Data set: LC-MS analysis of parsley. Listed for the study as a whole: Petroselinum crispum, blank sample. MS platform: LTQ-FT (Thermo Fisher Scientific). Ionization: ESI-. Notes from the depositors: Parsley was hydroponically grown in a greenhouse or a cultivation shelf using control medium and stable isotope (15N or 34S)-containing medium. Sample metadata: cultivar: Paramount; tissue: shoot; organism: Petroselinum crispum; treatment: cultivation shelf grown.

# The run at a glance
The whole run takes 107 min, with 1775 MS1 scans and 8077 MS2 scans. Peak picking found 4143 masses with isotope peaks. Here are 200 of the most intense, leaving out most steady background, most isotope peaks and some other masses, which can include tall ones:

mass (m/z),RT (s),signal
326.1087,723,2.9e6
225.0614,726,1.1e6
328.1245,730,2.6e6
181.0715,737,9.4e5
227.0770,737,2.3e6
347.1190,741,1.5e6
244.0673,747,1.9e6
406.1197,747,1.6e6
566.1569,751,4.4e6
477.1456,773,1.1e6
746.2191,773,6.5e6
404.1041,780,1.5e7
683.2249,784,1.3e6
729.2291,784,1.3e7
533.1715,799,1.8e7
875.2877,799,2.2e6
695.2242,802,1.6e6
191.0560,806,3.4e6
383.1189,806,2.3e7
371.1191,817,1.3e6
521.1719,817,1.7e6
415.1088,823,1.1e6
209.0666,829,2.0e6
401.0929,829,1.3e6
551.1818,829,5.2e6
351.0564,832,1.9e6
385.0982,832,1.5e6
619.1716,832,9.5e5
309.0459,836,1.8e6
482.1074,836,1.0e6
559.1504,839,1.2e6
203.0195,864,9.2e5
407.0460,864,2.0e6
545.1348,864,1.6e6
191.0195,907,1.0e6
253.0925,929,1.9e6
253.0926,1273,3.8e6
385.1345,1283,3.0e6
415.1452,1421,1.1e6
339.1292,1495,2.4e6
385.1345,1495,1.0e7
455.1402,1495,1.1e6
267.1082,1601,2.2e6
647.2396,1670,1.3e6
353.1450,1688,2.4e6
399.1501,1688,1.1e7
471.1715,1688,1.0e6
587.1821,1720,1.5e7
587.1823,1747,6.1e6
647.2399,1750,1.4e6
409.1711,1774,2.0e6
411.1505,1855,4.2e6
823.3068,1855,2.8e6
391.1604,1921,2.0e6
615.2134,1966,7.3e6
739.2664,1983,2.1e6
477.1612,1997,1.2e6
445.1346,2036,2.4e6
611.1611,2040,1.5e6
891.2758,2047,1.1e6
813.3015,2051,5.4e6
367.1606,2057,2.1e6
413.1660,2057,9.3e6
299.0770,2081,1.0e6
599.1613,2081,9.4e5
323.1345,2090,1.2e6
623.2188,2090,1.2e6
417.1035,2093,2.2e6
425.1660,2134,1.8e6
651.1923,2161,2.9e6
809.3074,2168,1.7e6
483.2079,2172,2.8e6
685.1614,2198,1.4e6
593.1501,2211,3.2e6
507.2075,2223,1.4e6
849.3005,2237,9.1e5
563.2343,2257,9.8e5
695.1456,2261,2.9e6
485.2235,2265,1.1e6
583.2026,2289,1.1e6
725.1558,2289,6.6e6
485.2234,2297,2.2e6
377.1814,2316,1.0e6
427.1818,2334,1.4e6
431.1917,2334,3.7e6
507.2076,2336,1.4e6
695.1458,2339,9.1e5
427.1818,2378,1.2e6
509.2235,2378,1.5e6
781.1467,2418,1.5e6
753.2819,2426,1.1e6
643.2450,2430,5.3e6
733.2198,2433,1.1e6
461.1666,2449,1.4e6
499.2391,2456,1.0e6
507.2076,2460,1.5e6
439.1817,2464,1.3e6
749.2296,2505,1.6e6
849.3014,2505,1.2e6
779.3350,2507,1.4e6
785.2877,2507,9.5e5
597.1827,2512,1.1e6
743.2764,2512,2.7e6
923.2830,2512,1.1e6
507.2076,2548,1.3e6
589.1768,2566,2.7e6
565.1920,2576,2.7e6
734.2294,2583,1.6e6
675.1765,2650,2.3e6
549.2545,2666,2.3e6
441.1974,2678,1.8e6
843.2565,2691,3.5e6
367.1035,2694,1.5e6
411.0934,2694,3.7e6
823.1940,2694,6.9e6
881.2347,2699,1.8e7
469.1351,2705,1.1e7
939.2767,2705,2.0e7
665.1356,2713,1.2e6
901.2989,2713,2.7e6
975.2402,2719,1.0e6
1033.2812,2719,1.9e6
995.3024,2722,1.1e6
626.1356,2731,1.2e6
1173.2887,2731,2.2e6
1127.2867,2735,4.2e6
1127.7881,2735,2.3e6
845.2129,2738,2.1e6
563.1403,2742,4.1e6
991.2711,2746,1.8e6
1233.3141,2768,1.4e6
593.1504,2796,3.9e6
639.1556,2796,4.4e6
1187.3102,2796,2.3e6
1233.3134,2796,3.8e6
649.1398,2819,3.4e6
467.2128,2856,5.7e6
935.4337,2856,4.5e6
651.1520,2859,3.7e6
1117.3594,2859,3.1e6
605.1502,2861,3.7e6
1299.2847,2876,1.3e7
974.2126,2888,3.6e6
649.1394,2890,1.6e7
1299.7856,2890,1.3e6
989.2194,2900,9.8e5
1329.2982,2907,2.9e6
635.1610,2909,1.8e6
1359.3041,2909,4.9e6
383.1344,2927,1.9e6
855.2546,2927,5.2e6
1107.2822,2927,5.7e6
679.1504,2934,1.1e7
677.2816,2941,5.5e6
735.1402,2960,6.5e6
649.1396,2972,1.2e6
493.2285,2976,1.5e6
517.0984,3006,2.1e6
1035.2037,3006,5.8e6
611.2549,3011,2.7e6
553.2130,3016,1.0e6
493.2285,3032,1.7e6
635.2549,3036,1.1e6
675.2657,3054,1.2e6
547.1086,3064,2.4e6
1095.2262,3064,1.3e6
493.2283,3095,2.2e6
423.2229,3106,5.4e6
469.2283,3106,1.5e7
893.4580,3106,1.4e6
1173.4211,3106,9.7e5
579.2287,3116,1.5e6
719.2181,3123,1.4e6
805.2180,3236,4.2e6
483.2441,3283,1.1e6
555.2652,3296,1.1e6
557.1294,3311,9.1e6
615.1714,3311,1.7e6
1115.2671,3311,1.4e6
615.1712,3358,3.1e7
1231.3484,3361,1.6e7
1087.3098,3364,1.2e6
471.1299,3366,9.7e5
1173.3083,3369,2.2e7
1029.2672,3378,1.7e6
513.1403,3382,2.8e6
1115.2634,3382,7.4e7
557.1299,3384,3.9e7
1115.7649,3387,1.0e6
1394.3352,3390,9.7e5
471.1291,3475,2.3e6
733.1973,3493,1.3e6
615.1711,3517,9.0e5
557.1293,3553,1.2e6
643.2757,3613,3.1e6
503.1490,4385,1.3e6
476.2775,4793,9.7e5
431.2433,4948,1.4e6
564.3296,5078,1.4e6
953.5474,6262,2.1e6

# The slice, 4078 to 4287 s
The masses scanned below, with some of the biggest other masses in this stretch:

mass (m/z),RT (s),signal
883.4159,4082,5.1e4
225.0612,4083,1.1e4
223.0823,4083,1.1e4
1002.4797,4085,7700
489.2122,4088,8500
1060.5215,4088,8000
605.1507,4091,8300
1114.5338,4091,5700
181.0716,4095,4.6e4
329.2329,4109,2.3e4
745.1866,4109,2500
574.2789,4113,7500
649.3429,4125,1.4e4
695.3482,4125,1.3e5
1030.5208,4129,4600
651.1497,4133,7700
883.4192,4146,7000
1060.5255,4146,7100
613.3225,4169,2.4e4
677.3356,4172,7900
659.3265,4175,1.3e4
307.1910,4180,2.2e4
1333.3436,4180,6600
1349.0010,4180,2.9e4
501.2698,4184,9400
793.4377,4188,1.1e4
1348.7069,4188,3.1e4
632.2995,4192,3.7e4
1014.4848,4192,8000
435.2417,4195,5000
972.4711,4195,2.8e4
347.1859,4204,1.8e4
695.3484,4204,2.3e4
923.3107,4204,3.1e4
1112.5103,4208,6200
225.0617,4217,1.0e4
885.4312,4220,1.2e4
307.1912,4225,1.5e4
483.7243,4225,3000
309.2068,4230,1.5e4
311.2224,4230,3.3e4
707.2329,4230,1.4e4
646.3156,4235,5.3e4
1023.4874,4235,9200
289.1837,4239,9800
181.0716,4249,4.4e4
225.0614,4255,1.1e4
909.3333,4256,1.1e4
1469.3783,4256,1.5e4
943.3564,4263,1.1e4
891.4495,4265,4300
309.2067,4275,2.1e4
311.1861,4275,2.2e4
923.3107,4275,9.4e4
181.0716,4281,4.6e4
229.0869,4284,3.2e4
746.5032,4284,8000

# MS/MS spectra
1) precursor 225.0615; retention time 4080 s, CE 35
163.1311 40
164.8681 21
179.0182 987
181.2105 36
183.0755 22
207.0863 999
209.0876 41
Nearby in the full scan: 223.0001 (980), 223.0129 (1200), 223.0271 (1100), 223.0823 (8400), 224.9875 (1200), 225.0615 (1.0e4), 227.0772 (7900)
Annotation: Best ion formula, uncertain: C7H13O8-. This ion alone may not settle the call. Some main peaks are unassigned, so the spectrum may be mixed.

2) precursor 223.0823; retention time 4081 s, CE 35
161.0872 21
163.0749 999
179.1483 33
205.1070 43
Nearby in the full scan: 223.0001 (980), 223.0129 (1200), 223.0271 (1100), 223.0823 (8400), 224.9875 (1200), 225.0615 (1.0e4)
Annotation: Best ion formula, uncertain: C8H15O7-. This scan alone may not settle the call. Some main peaks are unassigned, so the spectrum may be mixed.

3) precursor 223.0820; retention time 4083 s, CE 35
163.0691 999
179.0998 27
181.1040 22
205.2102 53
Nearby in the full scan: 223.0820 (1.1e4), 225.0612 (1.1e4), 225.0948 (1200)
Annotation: Best ion formula, uncertain: C8H15O7-. This scan alone may not settle the call. Some main peaks are unassigned, so the spectrum may be mixed.

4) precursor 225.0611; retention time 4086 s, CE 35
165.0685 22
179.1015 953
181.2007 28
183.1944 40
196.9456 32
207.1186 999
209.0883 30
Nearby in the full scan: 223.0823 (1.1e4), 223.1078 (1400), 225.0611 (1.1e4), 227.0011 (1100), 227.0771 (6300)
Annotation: Best ion formula, uncertain: C7H13O8-. This ion alone may not settle the call. Some main peaks are unassigned, so the spectrum may be mixed.

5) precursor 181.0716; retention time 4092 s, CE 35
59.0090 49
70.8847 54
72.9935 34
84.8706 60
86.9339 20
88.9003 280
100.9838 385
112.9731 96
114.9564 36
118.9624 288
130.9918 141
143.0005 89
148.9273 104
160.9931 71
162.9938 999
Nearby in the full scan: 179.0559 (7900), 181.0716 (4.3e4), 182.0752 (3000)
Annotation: Best ion formula, uncertain: C6H13O6-. Some main peaks are unassigned, so the spectrum may be mixed.

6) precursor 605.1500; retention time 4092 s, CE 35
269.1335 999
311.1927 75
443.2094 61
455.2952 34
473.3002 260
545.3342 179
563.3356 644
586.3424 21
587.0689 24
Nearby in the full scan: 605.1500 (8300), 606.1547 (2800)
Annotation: Best ion formula, uncertain: C28H29O15-. This scan alone may not settle the call. Some main peaks are unassigned, so the spectrum may be mixed.

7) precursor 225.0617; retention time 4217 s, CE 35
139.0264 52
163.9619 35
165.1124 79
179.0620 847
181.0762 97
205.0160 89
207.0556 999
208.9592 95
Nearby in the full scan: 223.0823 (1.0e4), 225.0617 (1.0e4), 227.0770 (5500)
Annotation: Best ion formula, uncertain: C7H13O8-. Some main peaks are unassigned, so the spectrum may be mixed.

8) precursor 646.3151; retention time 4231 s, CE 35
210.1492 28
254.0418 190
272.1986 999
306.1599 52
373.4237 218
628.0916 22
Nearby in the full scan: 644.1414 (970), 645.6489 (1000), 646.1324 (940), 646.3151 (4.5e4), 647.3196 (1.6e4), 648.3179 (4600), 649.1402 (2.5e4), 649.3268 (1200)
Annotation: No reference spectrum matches. No confident formula.

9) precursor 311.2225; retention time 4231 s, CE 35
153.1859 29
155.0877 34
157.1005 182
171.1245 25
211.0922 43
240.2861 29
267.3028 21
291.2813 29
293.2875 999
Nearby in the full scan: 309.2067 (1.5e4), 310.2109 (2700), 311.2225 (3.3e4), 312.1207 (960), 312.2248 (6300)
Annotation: Best ion formula, uncertain: C18H31O4-. This scan alone may not settle the call. Some main peaks are unassigned, so the spectrum may be mixed.

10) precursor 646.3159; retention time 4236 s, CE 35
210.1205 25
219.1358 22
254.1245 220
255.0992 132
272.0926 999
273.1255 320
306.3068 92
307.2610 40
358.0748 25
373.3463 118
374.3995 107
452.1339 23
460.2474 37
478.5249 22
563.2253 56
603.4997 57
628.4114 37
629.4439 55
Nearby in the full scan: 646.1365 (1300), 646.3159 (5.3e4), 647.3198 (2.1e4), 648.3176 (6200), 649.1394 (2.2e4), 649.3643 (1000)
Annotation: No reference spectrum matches. Tentative formulas, best first: C33H48N3O8S-, score 0.24.

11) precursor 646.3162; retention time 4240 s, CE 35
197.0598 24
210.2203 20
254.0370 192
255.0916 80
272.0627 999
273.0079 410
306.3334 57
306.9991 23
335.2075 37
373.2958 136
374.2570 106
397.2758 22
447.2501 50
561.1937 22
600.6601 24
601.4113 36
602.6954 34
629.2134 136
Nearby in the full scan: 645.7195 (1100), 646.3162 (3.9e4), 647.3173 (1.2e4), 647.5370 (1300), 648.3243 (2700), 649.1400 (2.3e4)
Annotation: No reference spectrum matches. Tentative formulas, best first: C33H48N3O8S-, score 0.10.

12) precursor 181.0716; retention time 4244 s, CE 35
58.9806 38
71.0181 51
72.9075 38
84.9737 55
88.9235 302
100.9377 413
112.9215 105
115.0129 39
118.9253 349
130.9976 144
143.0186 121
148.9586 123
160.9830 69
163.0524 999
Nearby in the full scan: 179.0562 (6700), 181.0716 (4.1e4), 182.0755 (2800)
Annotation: Best ion formula, uncertain: C6H13O6-. Some main peaks are unassigned, so the spectrum may be mixed.

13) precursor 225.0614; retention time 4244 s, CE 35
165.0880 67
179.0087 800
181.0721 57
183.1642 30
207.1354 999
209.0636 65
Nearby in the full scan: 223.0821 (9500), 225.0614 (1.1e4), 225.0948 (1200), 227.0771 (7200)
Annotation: Best ion formula, uncertain: C7H13O8-. This scan alone may not settle the call. Some main peaks are unassigned, so the spectrum may be mixed.

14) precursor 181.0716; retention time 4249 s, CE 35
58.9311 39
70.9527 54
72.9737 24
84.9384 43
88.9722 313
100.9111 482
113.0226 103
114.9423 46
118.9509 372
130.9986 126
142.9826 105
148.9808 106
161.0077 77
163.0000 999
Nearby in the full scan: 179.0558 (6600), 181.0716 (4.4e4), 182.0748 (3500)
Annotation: Composition C6H13O6-; not identified further. This scan alone may not settle the call. Some main peaks are unassigned, so the spectrum may be mixed.

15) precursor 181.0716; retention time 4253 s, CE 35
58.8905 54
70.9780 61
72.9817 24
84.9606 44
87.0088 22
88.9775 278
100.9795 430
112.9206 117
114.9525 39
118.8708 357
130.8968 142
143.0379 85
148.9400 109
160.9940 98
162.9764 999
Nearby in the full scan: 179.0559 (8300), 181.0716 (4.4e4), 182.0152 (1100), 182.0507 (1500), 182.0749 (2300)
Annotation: Best ion formula, uncertain: C6H13O6-. Some main peaks are unassigned, so the spectrum may be mixed.

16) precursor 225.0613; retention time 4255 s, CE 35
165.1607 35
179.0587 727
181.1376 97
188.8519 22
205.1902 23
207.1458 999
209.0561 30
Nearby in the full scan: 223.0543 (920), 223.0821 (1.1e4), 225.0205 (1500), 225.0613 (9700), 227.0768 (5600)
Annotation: Best ion formula, uncertain: C7H13O8-. Some main peaks are unassigned, so the spectrum may be mixed.

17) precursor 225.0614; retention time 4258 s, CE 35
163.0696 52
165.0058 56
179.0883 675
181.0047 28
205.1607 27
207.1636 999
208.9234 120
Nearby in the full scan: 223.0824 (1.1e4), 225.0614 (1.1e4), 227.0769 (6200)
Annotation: Best ion formula, uncertain: C7H13O8-. This scan alone may not settle the call. Some main peaks are unassigned, so the spectrum may be mixed.

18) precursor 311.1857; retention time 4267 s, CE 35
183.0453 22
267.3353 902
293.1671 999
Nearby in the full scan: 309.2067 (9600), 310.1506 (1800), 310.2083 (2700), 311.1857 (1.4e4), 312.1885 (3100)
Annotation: Best ion formula, uncertain: C17H27O5-. This scan alone may not settle the call. Some main peaks are unassigned, so the spectrum may be mixed.

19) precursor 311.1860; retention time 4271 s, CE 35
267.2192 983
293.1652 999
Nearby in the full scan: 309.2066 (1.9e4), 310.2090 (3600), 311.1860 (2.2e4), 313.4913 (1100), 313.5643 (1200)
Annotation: Best ion formula, uncertain: C17H27O5-. This scan alone may not settle the call. Some main peaks are unassigned, so the spectrum may be mixed.

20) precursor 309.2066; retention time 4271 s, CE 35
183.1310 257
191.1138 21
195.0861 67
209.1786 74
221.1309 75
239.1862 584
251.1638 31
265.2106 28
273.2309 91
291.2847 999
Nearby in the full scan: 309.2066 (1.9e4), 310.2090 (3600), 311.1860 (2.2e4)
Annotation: Composition C18H29O4-; not identified further. This scan alone may not settle the call. Some main peaks are unassigned, so the spectrum may be mixed.

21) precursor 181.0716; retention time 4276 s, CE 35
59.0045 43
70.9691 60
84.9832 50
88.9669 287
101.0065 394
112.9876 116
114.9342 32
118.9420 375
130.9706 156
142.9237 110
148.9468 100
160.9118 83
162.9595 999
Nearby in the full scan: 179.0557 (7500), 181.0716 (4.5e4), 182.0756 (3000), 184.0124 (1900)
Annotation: Best ion formula, uncertain: C6H13O6-. Some main peaks are unassigned, so the spectrum may be mixed.

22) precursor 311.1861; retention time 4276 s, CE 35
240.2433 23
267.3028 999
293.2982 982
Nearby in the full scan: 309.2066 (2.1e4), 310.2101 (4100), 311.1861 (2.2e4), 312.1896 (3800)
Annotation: Best ion formula, uncertain: C17H27O5-. Some main peaks are unassigned, so the spectrum may be mixed.

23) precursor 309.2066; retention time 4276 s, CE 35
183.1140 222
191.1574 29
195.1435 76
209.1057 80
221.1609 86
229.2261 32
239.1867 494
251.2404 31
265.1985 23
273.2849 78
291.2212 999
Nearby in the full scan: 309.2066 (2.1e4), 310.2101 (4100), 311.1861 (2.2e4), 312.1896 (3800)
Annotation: Composition C18H29O4-; not identified further. This scan alone may not settle the call. Some main peaks are unassigned, so the spectrum may be mixed.

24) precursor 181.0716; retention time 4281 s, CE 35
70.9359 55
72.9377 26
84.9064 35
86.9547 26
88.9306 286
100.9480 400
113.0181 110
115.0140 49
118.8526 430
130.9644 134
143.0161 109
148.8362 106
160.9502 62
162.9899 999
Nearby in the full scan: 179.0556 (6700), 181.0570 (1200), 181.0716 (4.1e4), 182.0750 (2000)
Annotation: Best ion formula, uncertain: C6H13O6-. Some main peaks are unassigned, so the spectrum may be mixed.

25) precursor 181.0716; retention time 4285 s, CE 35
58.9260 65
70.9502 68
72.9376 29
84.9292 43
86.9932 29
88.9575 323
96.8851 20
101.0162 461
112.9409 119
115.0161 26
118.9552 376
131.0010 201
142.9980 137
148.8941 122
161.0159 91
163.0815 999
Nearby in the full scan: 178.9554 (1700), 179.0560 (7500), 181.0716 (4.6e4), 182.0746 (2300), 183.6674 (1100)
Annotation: Best ion formula, uncertain: C6H13O6-. Some main peaks are unassigned, so the spectrum may be mixed.

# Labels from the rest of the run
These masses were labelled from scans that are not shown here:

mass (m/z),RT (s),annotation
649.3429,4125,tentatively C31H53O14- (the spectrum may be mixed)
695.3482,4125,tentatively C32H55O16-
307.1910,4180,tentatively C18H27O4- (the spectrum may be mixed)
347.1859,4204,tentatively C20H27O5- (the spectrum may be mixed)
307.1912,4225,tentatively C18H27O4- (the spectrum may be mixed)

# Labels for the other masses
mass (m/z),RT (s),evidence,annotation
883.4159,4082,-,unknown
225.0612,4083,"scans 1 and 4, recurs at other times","tentatively C7H13O8- (the spectrum may be mixed) (perhaps background, or a peak's tail)"
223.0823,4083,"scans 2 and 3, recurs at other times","tentatively C8H15O7- (the spectrum may be mixed) (perhaps background, or a peak's tail)"
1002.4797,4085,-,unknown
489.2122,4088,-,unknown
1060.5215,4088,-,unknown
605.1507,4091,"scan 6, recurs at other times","tentatively C28H29O15- (the spectrum may be mixed) (perhaps background, or a peak's tail)"
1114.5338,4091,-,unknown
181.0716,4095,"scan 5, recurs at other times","tentatively C6H13O6- (the spectrum may be mixed) (perhaps background, or a peak's tail)"
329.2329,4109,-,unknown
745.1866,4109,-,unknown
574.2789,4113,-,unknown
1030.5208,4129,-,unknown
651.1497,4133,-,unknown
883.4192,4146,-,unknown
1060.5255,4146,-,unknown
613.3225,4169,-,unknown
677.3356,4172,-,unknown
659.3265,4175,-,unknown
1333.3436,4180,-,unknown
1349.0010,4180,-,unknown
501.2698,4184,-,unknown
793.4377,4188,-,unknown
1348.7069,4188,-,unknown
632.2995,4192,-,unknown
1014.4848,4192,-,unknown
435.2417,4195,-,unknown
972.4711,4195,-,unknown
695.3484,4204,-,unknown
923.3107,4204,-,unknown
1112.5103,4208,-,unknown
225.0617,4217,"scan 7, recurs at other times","tentatively C7H13O8- (the spectrum may be mixed) (perhaps background, or a peak's tail)"
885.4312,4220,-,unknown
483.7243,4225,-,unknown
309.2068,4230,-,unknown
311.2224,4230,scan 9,tentatively C18H31O4- (the spectrum may be mixed)
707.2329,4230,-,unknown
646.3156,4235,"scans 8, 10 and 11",unknown
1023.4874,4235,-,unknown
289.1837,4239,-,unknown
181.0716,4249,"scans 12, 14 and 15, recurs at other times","tentatively C6H13O6- (the spectrum may be mixed) (perhaps background, or a peak's tail)"
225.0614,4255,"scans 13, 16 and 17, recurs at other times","tentatively C7H13O8- (the spectrum may be mixed) (perhaps background, or a peak's tail)"
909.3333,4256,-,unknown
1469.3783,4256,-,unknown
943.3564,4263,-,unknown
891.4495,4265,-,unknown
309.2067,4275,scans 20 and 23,probably C18H29O4- (the spectrum may be mixed)
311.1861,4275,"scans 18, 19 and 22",tentatively C17H27O5- (the spectrum may be mixed)
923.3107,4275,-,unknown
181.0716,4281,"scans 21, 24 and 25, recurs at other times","tentatively C6H13O6- (the spectrum may be mixed) (perhaps background, or a peak's tail)"
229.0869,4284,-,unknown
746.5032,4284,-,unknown